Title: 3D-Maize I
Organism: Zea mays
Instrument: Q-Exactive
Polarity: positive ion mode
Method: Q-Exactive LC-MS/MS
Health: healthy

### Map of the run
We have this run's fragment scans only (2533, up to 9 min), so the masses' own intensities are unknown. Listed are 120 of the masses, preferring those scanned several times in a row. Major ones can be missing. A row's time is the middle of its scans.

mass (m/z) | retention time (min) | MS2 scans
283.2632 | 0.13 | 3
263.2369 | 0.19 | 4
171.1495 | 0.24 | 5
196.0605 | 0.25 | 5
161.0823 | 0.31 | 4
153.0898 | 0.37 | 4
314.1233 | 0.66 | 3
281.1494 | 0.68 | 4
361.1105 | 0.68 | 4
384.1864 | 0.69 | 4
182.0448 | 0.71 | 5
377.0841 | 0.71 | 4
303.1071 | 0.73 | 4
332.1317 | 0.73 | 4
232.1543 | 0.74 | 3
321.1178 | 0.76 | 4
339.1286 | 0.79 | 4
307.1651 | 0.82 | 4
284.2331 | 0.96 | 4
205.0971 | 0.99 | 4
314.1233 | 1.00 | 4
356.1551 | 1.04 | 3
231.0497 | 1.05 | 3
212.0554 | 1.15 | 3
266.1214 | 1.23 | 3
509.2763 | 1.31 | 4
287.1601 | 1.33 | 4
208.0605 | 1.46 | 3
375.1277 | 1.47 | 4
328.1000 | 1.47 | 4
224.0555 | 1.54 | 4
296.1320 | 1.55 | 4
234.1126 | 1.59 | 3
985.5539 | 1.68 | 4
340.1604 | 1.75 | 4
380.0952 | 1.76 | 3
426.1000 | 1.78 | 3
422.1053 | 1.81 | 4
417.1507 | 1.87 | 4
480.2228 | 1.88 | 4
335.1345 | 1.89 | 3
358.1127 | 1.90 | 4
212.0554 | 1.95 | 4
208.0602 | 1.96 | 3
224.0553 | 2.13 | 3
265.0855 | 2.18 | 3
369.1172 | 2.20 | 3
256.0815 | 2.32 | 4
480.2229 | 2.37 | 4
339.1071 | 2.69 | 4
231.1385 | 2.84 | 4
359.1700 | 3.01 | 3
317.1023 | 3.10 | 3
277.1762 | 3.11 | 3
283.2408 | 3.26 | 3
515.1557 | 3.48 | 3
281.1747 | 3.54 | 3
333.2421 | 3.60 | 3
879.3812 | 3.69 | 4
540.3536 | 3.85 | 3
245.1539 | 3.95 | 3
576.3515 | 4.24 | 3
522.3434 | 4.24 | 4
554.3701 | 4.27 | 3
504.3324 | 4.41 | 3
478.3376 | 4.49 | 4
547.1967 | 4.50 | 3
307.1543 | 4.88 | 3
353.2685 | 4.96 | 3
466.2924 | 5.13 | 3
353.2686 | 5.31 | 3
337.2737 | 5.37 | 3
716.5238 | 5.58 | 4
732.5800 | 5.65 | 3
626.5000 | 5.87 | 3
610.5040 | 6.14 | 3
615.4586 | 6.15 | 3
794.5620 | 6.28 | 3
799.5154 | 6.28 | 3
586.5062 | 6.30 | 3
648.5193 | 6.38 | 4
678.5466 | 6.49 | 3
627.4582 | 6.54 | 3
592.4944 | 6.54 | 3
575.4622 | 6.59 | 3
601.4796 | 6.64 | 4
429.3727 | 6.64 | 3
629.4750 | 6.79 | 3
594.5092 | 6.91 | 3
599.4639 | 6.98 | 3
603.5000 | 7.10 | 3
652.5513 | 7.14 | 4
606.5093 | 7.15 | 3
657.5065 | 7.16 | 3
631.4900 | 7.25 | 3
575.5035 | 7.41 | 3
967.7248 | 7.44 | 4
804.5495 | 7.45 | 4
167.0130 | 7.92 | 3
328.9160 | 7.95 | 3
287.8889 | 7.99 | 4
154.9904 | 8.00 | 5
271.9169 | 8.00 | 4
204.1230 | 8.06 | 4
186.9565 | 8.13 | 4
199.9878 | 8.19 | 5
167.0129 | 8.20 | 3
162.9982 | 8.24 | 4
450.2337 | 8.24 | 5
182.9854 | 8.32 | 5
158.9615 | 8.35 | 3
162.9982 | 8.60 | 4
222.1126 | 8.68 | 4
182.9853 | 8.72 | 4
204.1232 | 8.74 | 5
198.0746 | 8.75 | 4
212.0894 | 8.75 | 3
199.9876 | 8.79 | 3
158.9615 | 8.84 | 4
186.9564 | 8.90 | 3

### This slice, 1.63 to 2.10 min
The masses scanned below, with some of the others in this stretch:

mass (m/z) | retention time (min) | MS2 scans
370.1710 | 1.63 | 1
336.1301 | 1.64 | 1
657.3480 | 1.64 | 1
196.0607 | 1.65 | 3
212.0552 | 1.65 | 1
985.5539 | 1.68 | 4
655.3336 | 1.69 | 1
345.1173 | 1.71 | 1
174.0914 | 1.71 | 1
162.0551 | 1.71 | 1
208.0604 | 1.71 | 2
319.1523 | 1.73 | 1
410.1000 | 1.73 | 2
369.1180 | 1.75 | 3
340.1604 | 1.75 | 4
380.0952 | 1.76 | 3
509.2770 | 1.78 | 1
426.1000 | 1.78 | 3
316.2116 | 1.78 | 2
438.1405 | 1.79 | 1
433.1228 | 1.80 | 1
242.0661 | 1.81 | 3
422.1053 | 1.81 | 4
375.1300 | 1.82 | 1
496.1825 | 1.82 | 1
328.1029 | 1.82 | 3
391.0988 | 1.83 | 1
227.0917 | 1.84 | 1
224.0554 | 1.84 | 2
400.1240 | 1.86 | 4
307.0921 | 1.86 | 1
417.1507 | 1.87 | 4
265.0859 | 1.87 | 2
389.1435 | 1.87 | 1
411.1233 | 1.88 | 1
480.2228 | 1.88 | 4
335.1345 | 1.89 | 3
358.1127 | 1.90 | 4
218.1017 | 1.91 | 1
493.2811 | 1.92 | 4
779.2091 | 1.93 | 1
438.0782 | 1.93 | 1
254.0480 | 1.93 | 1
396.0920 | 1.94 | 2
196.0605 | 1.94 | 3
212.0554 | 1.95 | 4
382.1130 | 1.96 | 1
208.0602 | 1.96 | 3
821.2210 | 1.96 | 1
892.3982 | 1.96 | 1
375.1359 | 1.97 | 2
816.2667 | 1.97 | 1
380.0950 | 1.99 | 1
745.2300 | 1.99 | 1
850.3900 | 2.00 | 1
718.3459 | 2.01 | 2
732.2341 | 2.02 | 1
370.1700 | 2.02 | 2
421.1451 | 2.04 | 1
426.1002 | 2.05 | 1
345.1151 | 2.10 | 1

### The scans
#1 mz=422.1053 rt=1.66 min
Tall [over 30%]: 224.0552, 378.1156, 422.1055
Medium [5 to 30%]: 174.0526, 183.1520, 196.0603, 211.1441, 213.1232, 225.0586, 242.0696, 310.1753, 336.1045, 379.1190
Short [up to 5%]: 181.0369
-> C17H21NNaO10+; most likely C17H21NO10 as [M+Na]+. No structure assigned. This scan alone may not settle the call.
Peaks: 422.1055 = precursor | 378.1156 = C16H21NNaO8+ | 336.1045 = C14H19NNaO7+ | 224.0552 = C10H10NO5+ | 196.0603 = C9H10NO4+ | 181.0369 = C8H7NO4+• | 174.0526 = C8H9NNaO2+

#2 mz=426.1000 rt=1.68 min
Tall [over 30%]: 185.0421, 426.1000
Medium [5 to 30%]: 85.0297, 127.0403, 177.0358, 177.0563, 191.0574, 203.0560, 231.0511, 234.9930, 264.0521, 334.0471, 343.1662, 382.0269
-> C16H21NNaO11+; most likely C16H21NO11 as [M+Na]+. No structure assigned. This scan alone may not settle the call.
Peaks: 426.1000 = precursor | 264.0521 = C12H10NO6+ | 231.0511 = C9H11O7+ | 203.0560 = C8H11O6+ | 191.0574 = C10H9NO3+• | 185.0421 = C6H10NaO5+ | 127.0403 = C7H6NNa+•

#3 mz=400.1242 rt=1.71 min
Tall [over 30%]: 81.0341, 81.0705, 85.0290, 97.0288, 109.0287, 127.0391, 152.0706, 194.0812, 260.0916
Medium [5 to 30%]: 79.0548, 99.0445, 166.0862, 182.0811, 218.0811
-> The ion is C17H22NO10+.
Peaks: 260.0916 = C14H14NO4+ | 218.0811 = C12H12NO3+ | 194.0812 = C10H12NO3+ | 182.0811 = C9H12NO3+ | 166.0862 = C9H12NO2+ | 152.0706 = C8H10NO2+ | 127.0391 = C6H7O3+ | 109.0287 = C6H5O2+ | 99.0445 = C5H7O2+ | 97.0288 = C5H5O2+ | 85.0290 = C4H5O2+ | 81.0705 = C6H9+ | 81.0341 = C5H5O+ | 79.0548 = C6H7+

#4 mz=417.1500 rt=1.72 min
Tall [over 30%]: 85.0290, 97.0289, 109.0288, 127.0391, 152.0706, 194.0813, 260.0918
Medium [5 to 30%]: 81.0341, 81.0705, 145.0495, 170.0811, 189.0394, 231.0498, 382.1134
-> Appears at about the same time as scan 1, and the two masses fit one molecule, C17H21NO10, as [M+Na]+ there and [M+NH4]+ here. So this ion is probably C17H25N2O10+.
Peaks: 382.1134 = C17H20NO9+ | 260.0918 = C14H14NO4+ | 231.0498 = C9H11O7+ | 194.0813 = C10H12NO3+ | 189.0394 = C7H9O6+ | 170.0811 = C8H12NO3+ | 152.0706 = C8H10NO2+ | 145.0495 = C6H9O4+ | 127.0391 = C6H7O3+ | 109.0288 = C6H5O2+ | 97.0289 = C5H5O2+ | 85.0290 = C4H5O2+ | 81.0705 = C6H9+ | 81.0341 = C5H5O+

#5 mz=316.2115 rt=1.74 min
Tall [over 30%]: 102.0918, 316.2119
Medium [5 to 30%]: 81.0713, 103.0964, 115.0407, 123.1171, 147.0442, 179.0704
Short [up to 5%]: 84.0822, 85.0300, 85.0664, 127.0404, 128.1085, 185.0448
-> Tentatively COC(=O)CCC(=O)OCCN1C(C)(C)CC(O)CC1(C)C or a related isomer (C16H29NO5, [M+H]+). This scan alone may not settle the call.
Ranked candidates for C16H29NO5 [M+H]+: 0.29 COC(=O)CCC(=O)OCCN1C(C)(C)CC(O)CC1(C)C | 0.06 C=C(CC(=O)OC)OOCCN1C(C)(C)CC(O)CC1(C)C | 0.04 COC(=O)CCC(=O)OCCN1C(C)(C)CCC(O)C1(C)C | 0.03 COC(=O)CCC(=O)OC1CC(C)(C)N(CCO)C(C)(C)C1 (in silico) | 0.58 something else
Peaks: 316.2119 = precursor | 147.0442 = C9H7O2+ | 123.1171 = C9H15+ | 102.0918 = C5H12NO+

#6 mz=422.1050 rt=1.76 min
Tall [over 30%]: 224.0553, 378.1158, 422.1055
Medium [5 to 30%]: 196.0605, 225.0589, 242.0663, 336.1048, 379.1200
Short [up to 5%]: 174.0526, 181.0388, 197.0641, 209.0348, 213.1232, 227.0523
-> C17H21NNaO10+; most likely C17H21NO10 as [M+Na]+. No structure assigned. This scan alone may not settle the call.
Peaks: 422.1055 = precursor | 378.1158 = C16H21NNaO8+ | 336.1048 = C14H19NNaO7+ | 242.0663 = C10H12NO6+ | 227.0523 = C8H12NaO6+ | 224.0553 = C10H10NO5+ | 196.0605 = C9H10NO4+ | 174.0526 = C8H9NNaO2+

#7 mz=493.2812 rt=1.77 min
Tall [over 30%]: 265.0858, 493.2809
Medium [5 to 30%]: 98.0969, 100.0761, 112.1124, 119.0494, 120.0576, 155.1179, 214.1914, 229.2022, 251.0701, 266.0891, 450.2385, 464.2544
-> Tentatively O=C1C2c3cc(ccc3OC2c2ccc(O)cc2)C2CC(O)=NCCCN1CCCCNCCCN2 or a related isomer (C28H36N4O4, [M+H]+). Class: 2-arylbenzofuran flavonoids.
Ranked candidates for C28H36N4O4 [M+H]+: 0.35 O=C1C2c3cc(ccc3OC2c2ccc(O)cc2)C2CC(O)=NCCCN1CCCCNCCCN2 | 0.12 O=C1CC2NCCCNCCCCN(CCCN1)C(=O)C=Cc1ccc(O)c(c1)Oc1ccc2cc1 | 0.11 O=C1CC2NCCCNCCCCN(CCCN1)C(=O)C1c3c(cccc32)OC1c1ccc(O)cc1 | 0.06 O=C1CC2NCCCCNCCCN(CCCN1)C(=O)C1c3cc2ccc3OC1c1ccc(O)cc1 | 0.36 something else
Peaks: 493.2809 = precursor | 464.2544 = C27H34N3O4+ | 450.2385 = C26H32N3O4+ | 265.0858 = C17H13O3+ | 251.0701 = C16H11O3+ | 229.2022 = C11H25N4O+ | 214.1914 = C11H24N3O+ | 155.1179 = C8H15N2O+ | 120.0576 = C8H8O+• | 119.0494 = C8H7O+ | 112.1124 = C7H14N+ | 100.0761 = C5H10NO+ | 98.0969 = C6H12N+

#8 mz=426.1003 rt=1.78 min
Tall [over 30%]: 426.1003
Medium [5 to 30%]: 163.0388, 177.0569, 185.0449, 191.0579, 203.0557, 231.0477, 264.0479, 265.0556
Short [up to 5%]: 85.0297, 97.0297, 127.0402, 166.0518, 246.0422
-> C16H21NNaO11+; most likely C16H21NO11 as [M+Na]+. No structure assigned.
Peaks: 426.1003 = precursor | 265.0556 = C9H13O9+ | 264.0479 = C10H11NNaO6+ | 231.0477 = C7H12NaO7+ | 203.0557 = C8H11O6+ | 191.0579 = C10H9NO3+• | 185.0449 = C8H9O5+ | 177.0569 = C13H7N+• | 163.0388 = C9H7O3+ | 127.0402 = C6H7O3+

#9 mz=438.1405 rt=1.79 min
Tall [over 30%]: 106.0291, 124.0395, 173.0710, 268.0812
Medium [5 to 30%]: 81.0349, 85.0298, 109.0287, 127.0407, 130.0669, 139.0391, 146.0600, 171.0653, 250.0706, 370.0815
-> C20H24NO10+; most likely C20H23NO10 as [M+H]+. No structure assigned.
Peaks: 268.0812 = C12H14NO6+ | 250.0706 = C12H12NO5+ | 171.0653 = C8H11O4+ | 146.0600 = C9H8NO+ | 139.0391 = C7H7O3+ | 124.0395 = C6H6NO2+ | 109.0287 = C6H5O2+ | 106.0291 = C6H4NO+

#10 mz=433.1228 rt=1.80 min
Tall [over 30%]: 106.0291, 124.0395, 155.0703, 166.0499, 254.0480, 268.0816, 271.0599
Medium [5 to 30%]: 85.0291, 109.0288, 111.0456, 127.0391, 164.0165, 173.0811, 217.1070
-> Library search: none. No confident formula. Low-mass fragments fit 109.0288 C6H5O2+, 85.0291 C4H5O2+.

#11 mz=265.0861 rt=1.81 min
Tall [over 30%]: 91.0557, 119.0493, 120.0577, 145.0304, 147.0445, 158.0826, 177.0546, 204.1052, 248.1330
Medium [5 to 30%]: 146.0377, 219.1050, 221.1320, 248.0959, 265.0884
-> Ion formula probably C17H13O3+.

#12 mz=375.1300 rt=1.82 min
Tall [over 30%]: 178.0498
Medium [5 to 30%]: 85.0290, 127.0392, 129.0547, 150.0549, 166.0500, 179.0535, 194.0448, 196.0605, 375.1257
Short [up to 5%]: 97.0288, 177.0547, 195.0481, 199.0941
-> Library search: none. Candidate ion formulas, none certain: C17H19N4O6+, score 0.51. If right, neutral C17H18N4O6, [M+H]+. If C17H19N4O6+: peaks explained: 196.0605 C9H10NO4+, 194.0448 C9H8NO4+, 178.0498 C9H8NO3+, 177.0547 C10H9O3+, 166.0500 C8H8NO3+, 150.0549 C8H8NO2+, 129.0547 C6H9O3+, 127.0392 C6H7O3+, 85.0290 C4H5O2+.

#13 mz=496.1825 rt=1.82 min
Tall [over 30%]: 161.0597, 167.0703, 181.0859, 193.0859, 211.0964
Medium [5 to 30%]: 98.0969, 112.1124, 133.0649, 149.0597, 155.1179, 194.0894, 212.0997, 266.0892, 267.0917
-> Ion formula probably C23H30NO11+.
Peaks: 211.0964 = C11H15O4+ | 193.0859 = C11H13O3+ | 181.0859 = C10H13O3+ | 167.0703 = C9H11O3+ | 161.0597 = C10H9O2+ | 149.0597 = C9H9O2+ | 133.0649 = C9H9O+ | 112.1124 = C7H14N+ | 98.0969 = C6H12N+

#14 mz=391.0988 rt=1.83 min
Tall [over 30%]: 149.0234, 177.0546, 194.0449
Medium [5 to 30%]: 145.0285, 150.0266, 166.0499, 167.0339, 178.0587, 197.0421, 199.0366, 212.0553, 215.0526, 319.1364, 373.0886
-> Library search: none. Candidate ion formulas, none certain: C15H23N2O6S2+, score 0.29.

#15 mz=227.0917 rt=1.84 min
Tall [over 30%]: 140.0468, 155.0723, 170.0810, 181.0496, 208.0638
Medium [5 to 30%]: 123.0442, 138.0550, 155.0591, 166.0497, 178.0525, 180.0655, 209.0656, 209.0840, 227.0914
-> The ion is C11H15O5+. This scan alone may not settle the call. Much of the strong signal is not assigned to this ion.

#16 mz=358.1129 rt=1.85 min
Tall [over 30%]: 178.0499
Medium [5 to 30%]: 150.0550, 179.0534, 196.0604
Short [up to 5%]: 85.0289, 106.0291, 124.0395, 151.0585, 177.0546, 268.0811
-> Likely HMBOA + O-Hex, COc1ccc2c(c1)OC(OC1OC(CO)C(O)C(O)C1O)C(=O)N2 or a close isomer (C15H19NO9, [M+H]+).
Peaks: 196.0604 = C9H10NO4+ | 178.0499 = C9H8NO3+ | 150.0550 = C8H8NO2+ | 124.0395 = C6H6NO2+

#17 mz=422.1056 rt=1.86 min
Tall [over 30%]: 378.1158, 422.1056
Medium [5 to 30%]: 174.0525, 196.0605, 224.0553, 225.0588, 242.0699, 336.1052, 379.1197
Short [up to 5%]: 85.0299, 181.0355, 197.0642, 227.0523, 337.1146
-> C17H21NNaO10+; most likely C17H21NO10 as [M+Na]+. No structure assigned. This scan alone may not settle the call.
Peaks: 422.1056 = precursor | 378.1158 = C16H21NNaO8+ | 336.1052 = C14H19NNaO7+ | 227.0523 = C8H12NaO6+ | 224.0553 = C10H10NO5+ | 196.0605 = C9H10NO4+ | 181.0355 = C5H9O7+ | 174.0525 = C8H9NNaO2+

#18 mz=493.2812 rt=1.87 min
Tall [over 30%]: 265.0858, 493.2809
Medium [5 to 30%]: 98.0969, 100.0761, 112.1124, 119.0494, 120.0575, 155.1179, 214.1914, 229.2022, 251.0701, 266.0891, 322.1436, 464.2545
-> Tentatively O=C1C2c3cc(ccc3OC2c2ccc(O)cc2)C2CC(O)=NCCCN1CCCCNCCCN2 or a related isomer (C28H36N4O4, [M+H]+). Class: 2-arylbenzofuran flavonoids.
Ranked candidates for C28H36N4O4 [M+H]+: 0.35 O=C1C2c3cc(ccc3OC2c2ccc(O)cc2)C2CC(O)=NCCCN1CCCCNCCCN2 | 0.12 O=C1CC2NCCCNCCCCN(CCCN1)C(=O)C=Cc1ccc(O)c(c1)Oc1ccc2cc1 | 0.11 O=C1CC2NCCCNCCCCN(CCCN1)C(=O)C1c3c(cccc32)OC1c1ccc(O)cc1 | 0.06 O=C1CC2NCCCCNCCCN(CCCN1)C(=O)C1c3cc2ccc3OC1c1ccc(O)cc1 | 0.36 something else
Peaks: 493.2809 = precursor | 464.2545 = C27H34N3O4+ | 322.1436 = C20H20NO3+ | 265.0858 = C17H13O3+ | 251.0701 = C16H11O3+ | 229.2022 = C11H25N4O+ | 214.1914 = C11H24N3O+ | 155.1179 = C8H15N2O+ | 120.0575 = C8H8O+• | 119.0494 = C8H7O+ | 112.1124 = C7H14N+ | 100.0761 = C5H10NO+ | 98.0969 = C6H12N+

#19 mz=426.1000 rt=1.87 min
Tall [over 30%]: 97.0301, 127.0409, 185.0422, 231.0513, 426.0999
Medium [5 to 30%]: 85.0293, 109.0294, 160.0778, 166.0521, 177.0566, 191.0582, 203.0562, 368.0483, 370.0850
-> C16H21NNaO11+; most likely C16H21NO11 as [M+Na]+. No structure assigned. This scan alone may not settle the call.
Peaks: 426.0999 = precursor | 231.0513 = C9H11O7+ | 203.0562 = C8H11O6+ | 191.0582 = C10H9NO3+• | 185.0422 = C6H10NaO5+ | 109.0294 = C6H5O2+ | 85.0293 = C4H5O2+

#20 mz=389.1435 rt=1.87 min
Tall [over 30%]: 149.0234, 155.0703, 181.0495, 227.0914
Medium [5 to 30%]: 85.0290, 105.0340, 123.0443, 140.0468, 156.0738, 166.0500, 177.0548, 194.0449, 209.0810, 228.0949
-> Tentatively COc1cc(C(=O)CCOC2OC(CO)C(O)C(O)C2O)cc(OC)c1O or a related isomer (C17H24O10, [M+H]+).
Peaks: 227.0914 = C11H15O5+ | 209.0810 = C11H13O4+ | 181.0495 = C9H9O4+ | 177.0548 = C10H9O3+ | 155.0703 = C8H11O3+ | 149.0234 = C8H5O3+ | 140.0468 = C7H8O3+• | 123.0443 = C7H7O2+ | 105.0340 = C7H5O+ | 85.0290 = C4H5O2+

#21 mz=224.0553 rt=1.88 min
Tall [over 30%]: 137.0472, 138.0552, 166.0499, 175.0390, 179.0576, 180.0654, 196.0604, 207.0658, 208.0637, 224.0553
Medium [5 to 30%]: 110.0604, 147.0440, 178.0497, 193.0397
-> Ion formula probably C10H10NO5+.
Peaks: 224.0553 = precursor | 196.0604 = C9H10NO4+ | 180.0654 = C9H10NO3+ | 179.0576 = C9H9NO3+• | 178.0497 = C9H8NO3+ | 166.0499 = C8H8NO3+ | 147.0440 = C9H7O2+ | 138.0552 = C7H8NO2+ | 137.0472 = C7H7NO2+• | 110.0604 = C6H8NO+

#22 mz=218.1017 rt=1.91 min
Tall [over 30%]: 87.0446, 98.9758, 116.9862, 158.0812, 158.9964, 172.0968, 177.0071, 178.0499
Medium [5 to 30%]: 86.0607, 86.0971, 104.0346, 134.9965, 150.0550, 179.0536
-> C9H16NO5+; most likely C9H15NO5 as [M+H]+. No structure assigned. Much of the strong signal is not assigned to this ion.

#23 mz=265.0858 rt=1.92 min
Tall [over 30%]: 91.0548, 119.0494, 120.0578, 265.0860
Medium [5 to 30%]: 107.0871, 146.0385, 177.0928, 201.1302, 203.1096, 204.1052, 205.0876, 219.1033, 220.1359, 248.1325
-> Ion formula probably C17H13O3+.
Peaks: 265.0860 = precursor | 120.0578 = C8H8O+• | 119.0494 = C8H7O+ | 91.0548 = C7H7+

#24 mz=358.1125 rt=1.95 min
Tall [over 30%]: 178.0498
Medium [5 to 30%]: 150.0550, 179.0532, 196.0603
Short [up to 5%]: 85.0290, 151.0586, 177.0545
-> Likely HMBOA + O-Hex, COc1ccc2c(c1)OC(OC1OC(CO)C(O)C(O)C1O)C(=O)N2 or a close isomer (C15H19NO9, [M+H]+).
Peaks: 196.0603 = C9H10NO4+ | 178.0498 = C9H8NO3+ | 177.0545 = C10H9O3+ | 150.0550 = C8H8NO2+

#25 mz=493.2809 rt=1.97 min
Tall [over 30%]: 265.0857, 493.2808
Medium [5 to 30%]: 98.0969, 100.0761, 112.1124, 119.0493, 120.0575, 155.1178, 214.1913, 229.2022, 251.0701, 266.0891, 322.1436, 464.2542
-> Tentatively O=C1C2c3cc(ccc3OC2c2ccc(O)cc2)C2CC(O)=NCCCN1CCCCNCCCN2 or a related isomer (C28H36N4O4, [M+H]+). Class: 2-arylbenzofuran flavonoids.
Ranked candidates for C28H36N4O4 [M+H]+: 0.35 O=C1C2c3cc(ccc3OC2c2ccc(O)cc2)C2CC(O)=NCCCN1CCCCNCCCN2 | 0.12 O=C1CC2NCCCNCCCCN(CCCN1)C(=O)C=Cc1ccc(O)c(c1)Oc1ccc2cc1 | 0.11 O=C1CC2NCCCNCCCCN(CCCN1)C(=O)C1c3c(cccc32)OC1c1ccc(O)cc1 | 0.06 O=C1CC2NCCCCNCCCN(CCCN1)C(=O)C1c3cc2ccc3OC1c1ccc(O)cc1 | 0.36 something else
Peaks: 493.2808 = precursor | 464.2542 = C27H34N3O4+ | 322.1436 = C20H20NO3+ | 265.0857 = C17H13O3+ | 251.0701 = C16H11O3+ | 229.2022 = C11H25N4O+ | 214.1913 = C11H24N3O+ | 155.1178 = C8H15N2O+ | 120.0575 = C8H8O+• | 119.0493 = C8H7O+ | 112.1124 = C7H14N+ | 100.0761 = C5H10NO+ | 98.0969 = C6H12N+

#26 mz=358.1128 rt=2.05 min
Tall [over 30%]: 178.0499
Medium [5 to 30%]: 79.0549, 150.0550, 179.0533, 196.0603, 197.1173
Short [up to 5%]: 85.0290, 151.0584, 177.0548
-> Likely HMBOA + O-Hex, COc1ccc2c(c1)OC(OC1OC(CO)C(O)C(O)C1O)C(=O)N2 or a close isomer (C15H19NO9, [M+H]+).
Peaks: 197.1173 = C11H17O3+ | 196.0603 = C9H10NO4+ | 178.0499 = C9H8NO3+ | 150.0550 = C8H8NO2+ | 79.0549 = C6H7+

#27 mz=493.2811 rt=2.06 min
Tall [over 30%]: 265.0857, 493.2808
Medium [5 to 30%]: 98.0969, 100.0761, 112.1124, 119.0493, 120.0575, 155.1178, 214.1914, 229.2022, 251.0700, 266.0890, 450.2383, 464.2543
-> Tentatively O=C1C2c3cc(ccc3OC2c2ccc(O)cc2)C2CC(O)=NCCCN1CCCCNCCCN2 or a related isomer (C28H36N4O4, [M+H]+). Class: 2-arylbenzofuran flavonoids.
Ranked candidates for C28H36N4O4 [M+H]+: 0.35 O=C1C2c3cc(ccc3OC2c2ccc(O)cc2)C2CC(O)=NCCCN1CCCCNCCCN2 | 0.12 O=C1CC2NCCCNCCCCN(CCCN1)C(=O)C=Cc1ccc(O)c(c1)Oc1ccc2cc1 | 0.11 O=C1CC2NCCCNCCCCN(CCCN1)C(=O)C1c3c(cccc32)OC1c1ccc(O)cc1 | 0.06 O=C1CC2NCCCCNCCCN(CCCN1)C(=O)C1c3cc2ccc3OC1c1ccc(O)cc1 | 0.36 something else
Peaks: 493.2808 = precursor | 464.2543 = C27H34N3O4+ | 450.2383 = C26H32N3O4+ | 265.0857 = C17H13O3+ | 251.0700 = C16H11O3+ | 229.2022 = C11H25N4O+ | 214.1914 = C11H24N3O+ | 155.1178 = C8H15N2O+ | 120.0575 = C8H8O+• | 119.0493 = C8H7O+ | 112.1124 = C7H14N+ | 100.0761 = C5H10NO+ | 98.0969 = C6H12N+

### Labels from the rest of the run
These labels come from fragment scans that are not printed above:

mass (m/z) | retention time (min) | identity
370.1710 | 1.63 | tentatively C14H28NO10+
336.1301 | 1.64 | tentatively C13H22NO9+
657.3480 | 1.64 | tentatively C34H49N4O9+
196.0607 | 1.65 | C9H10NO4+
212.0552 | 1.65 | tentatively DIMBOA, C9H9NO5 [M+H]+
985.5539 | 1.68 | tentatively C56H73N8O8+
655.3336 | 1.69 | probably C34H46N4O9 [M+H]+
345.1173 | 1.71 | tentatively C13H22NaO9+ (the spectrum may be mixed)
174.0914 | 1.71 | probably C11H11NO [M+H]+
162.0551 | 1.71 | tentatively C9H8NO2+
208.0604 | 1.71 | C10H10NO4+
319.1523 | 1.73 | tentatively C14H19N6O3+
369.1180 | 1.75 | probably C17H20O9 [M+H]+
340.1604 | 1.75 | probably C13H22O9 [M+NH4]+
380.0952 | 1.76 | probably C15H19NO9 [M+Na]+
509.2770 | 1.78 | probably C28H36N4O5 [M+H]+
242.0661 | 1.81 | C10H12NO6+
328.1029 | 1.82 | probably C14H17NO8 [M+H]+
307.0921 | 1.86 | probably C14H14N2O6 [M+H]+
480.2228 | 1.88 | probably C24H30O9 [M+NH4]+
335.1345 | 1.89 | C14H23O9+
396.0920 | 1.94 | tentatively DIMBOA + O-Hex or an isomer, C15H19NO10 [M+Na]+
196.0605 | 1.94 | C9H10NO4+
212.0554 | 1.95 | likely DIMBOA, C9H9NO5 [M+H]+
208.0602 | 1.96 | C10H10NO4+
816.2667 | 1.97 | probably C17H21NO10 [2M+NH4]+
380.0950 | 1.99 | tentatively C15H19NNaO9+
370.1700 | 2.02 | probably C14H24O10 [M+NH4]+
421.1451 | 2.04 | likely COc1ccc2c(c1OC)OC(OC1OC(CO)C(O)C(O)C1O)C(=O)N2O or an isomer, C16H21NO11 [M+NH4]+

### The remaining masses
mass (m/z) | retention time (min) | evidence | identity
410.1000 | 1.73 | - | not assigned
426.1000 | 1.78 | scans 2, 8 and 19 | probably C16H21NO11 [M+Na]+
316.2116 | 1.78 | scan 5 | tentatively COC(=O)CCC(=O)OCCN1C(C)(C)CC(O)CC1(C)C or an isomer, C16H29NO5 [M+H]+, usually a lab contaminant
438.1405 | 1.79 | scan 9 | probably C20H23NO10 [M+H]+
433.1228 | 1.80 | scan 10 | not assigned
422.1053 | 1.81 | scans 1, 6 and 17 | probably C17H21NO10 [M+Na]+
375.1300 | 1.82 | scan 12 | not assigned
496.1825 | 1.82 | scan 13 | tentatively C23H30NO11+
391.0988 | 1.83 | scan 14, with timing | probably [M+Na]+ of the molecule that gives 369.1180 (C17H20O9)
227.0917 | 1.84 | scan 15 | probably C11H15O5+ (the spectrum may be mixed)
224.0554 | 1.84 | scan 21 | tentatively C10H10NO5+
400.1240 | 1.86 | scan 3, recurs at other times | C17H22NO10+ (perhaps background, or a peak's tail)
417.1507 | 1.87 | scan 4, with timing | probably [M+NH4]+ of the molecule that gives 422.1053 (C17H21NO10)
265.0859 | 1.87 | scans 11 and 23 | tentatively C17H13O3+
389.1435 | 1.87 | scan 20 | tentatively COc1cc(C(=O)CCOC2OC(CO)C(O)C(O)C2O)cc(OC)c1O or an isomer, C17H24O10 [M+H]+
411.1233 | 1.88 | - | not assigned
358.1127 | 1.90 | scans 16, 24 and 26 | likely HMBOA + O-Hex or an isomer, C15H19NO9 [M+H]+
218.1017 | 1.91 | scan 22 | probably C9H15NO5 [M+H]+ (the spectrum may be mixed)
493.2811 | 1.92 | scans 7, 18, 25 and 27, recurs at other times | tentatively O=C1C2c3cc(ccc3OC2c2ccc(O)cc2)C2CC(O)=NCCCN1CCCCNCCCN2 or an isomer, C28H36N4O4 [M+H]+ (perhaps background, or a peak's tail)
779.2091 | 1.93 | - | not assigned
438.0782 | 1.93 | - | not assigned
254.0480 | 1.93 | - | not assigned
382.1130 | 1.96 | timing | probably [M+H-H2O]+ of the molecule that gives 816.2667 (C17H21NO10)
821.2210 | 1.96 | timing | probably [2M+Na]+ of the molecule that gives 816.2667 (C17H21NO10)
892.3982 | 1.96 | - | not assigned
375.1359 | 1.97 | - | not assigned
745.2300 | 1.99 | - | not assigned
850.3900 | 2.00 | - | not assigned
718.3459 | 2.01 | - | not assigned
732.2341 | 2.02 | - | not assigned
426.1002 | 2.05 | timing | probably [M+Na]+ of the molecule that gives 421.1451 (C16H21NO11)
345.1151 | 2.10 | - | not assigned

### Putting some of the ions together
- At 1.75 min, 2 masses probably come from one molecule, C17H20O9: 369.1180 [M+H]+ and 391.0988 [M+Na]+.
- At 1.81 min, 2 masses probably come from one molecule, C17H21NO10: 422.1053 [M+Na]+ and 417.1507 [M+NH4]+.
- At 1.97 min, 3 masses probably come from one molecule, C17H21NO10: 816.2667 [2M+NH4]+, 382.1130 [M+H-H2O]+ and 821.2210 [2M+Na]+.
- At 2.04 min, 2 masses probably come from one molecule, likely COc1ccc2c(c1OC)OC(OC1OC(CO)C(O)C(O)C1O)C(=O)N2O or an isomer (C16H21NO11): 421.1451 [M+NH4]+ and 426.1002 [M+Na]+.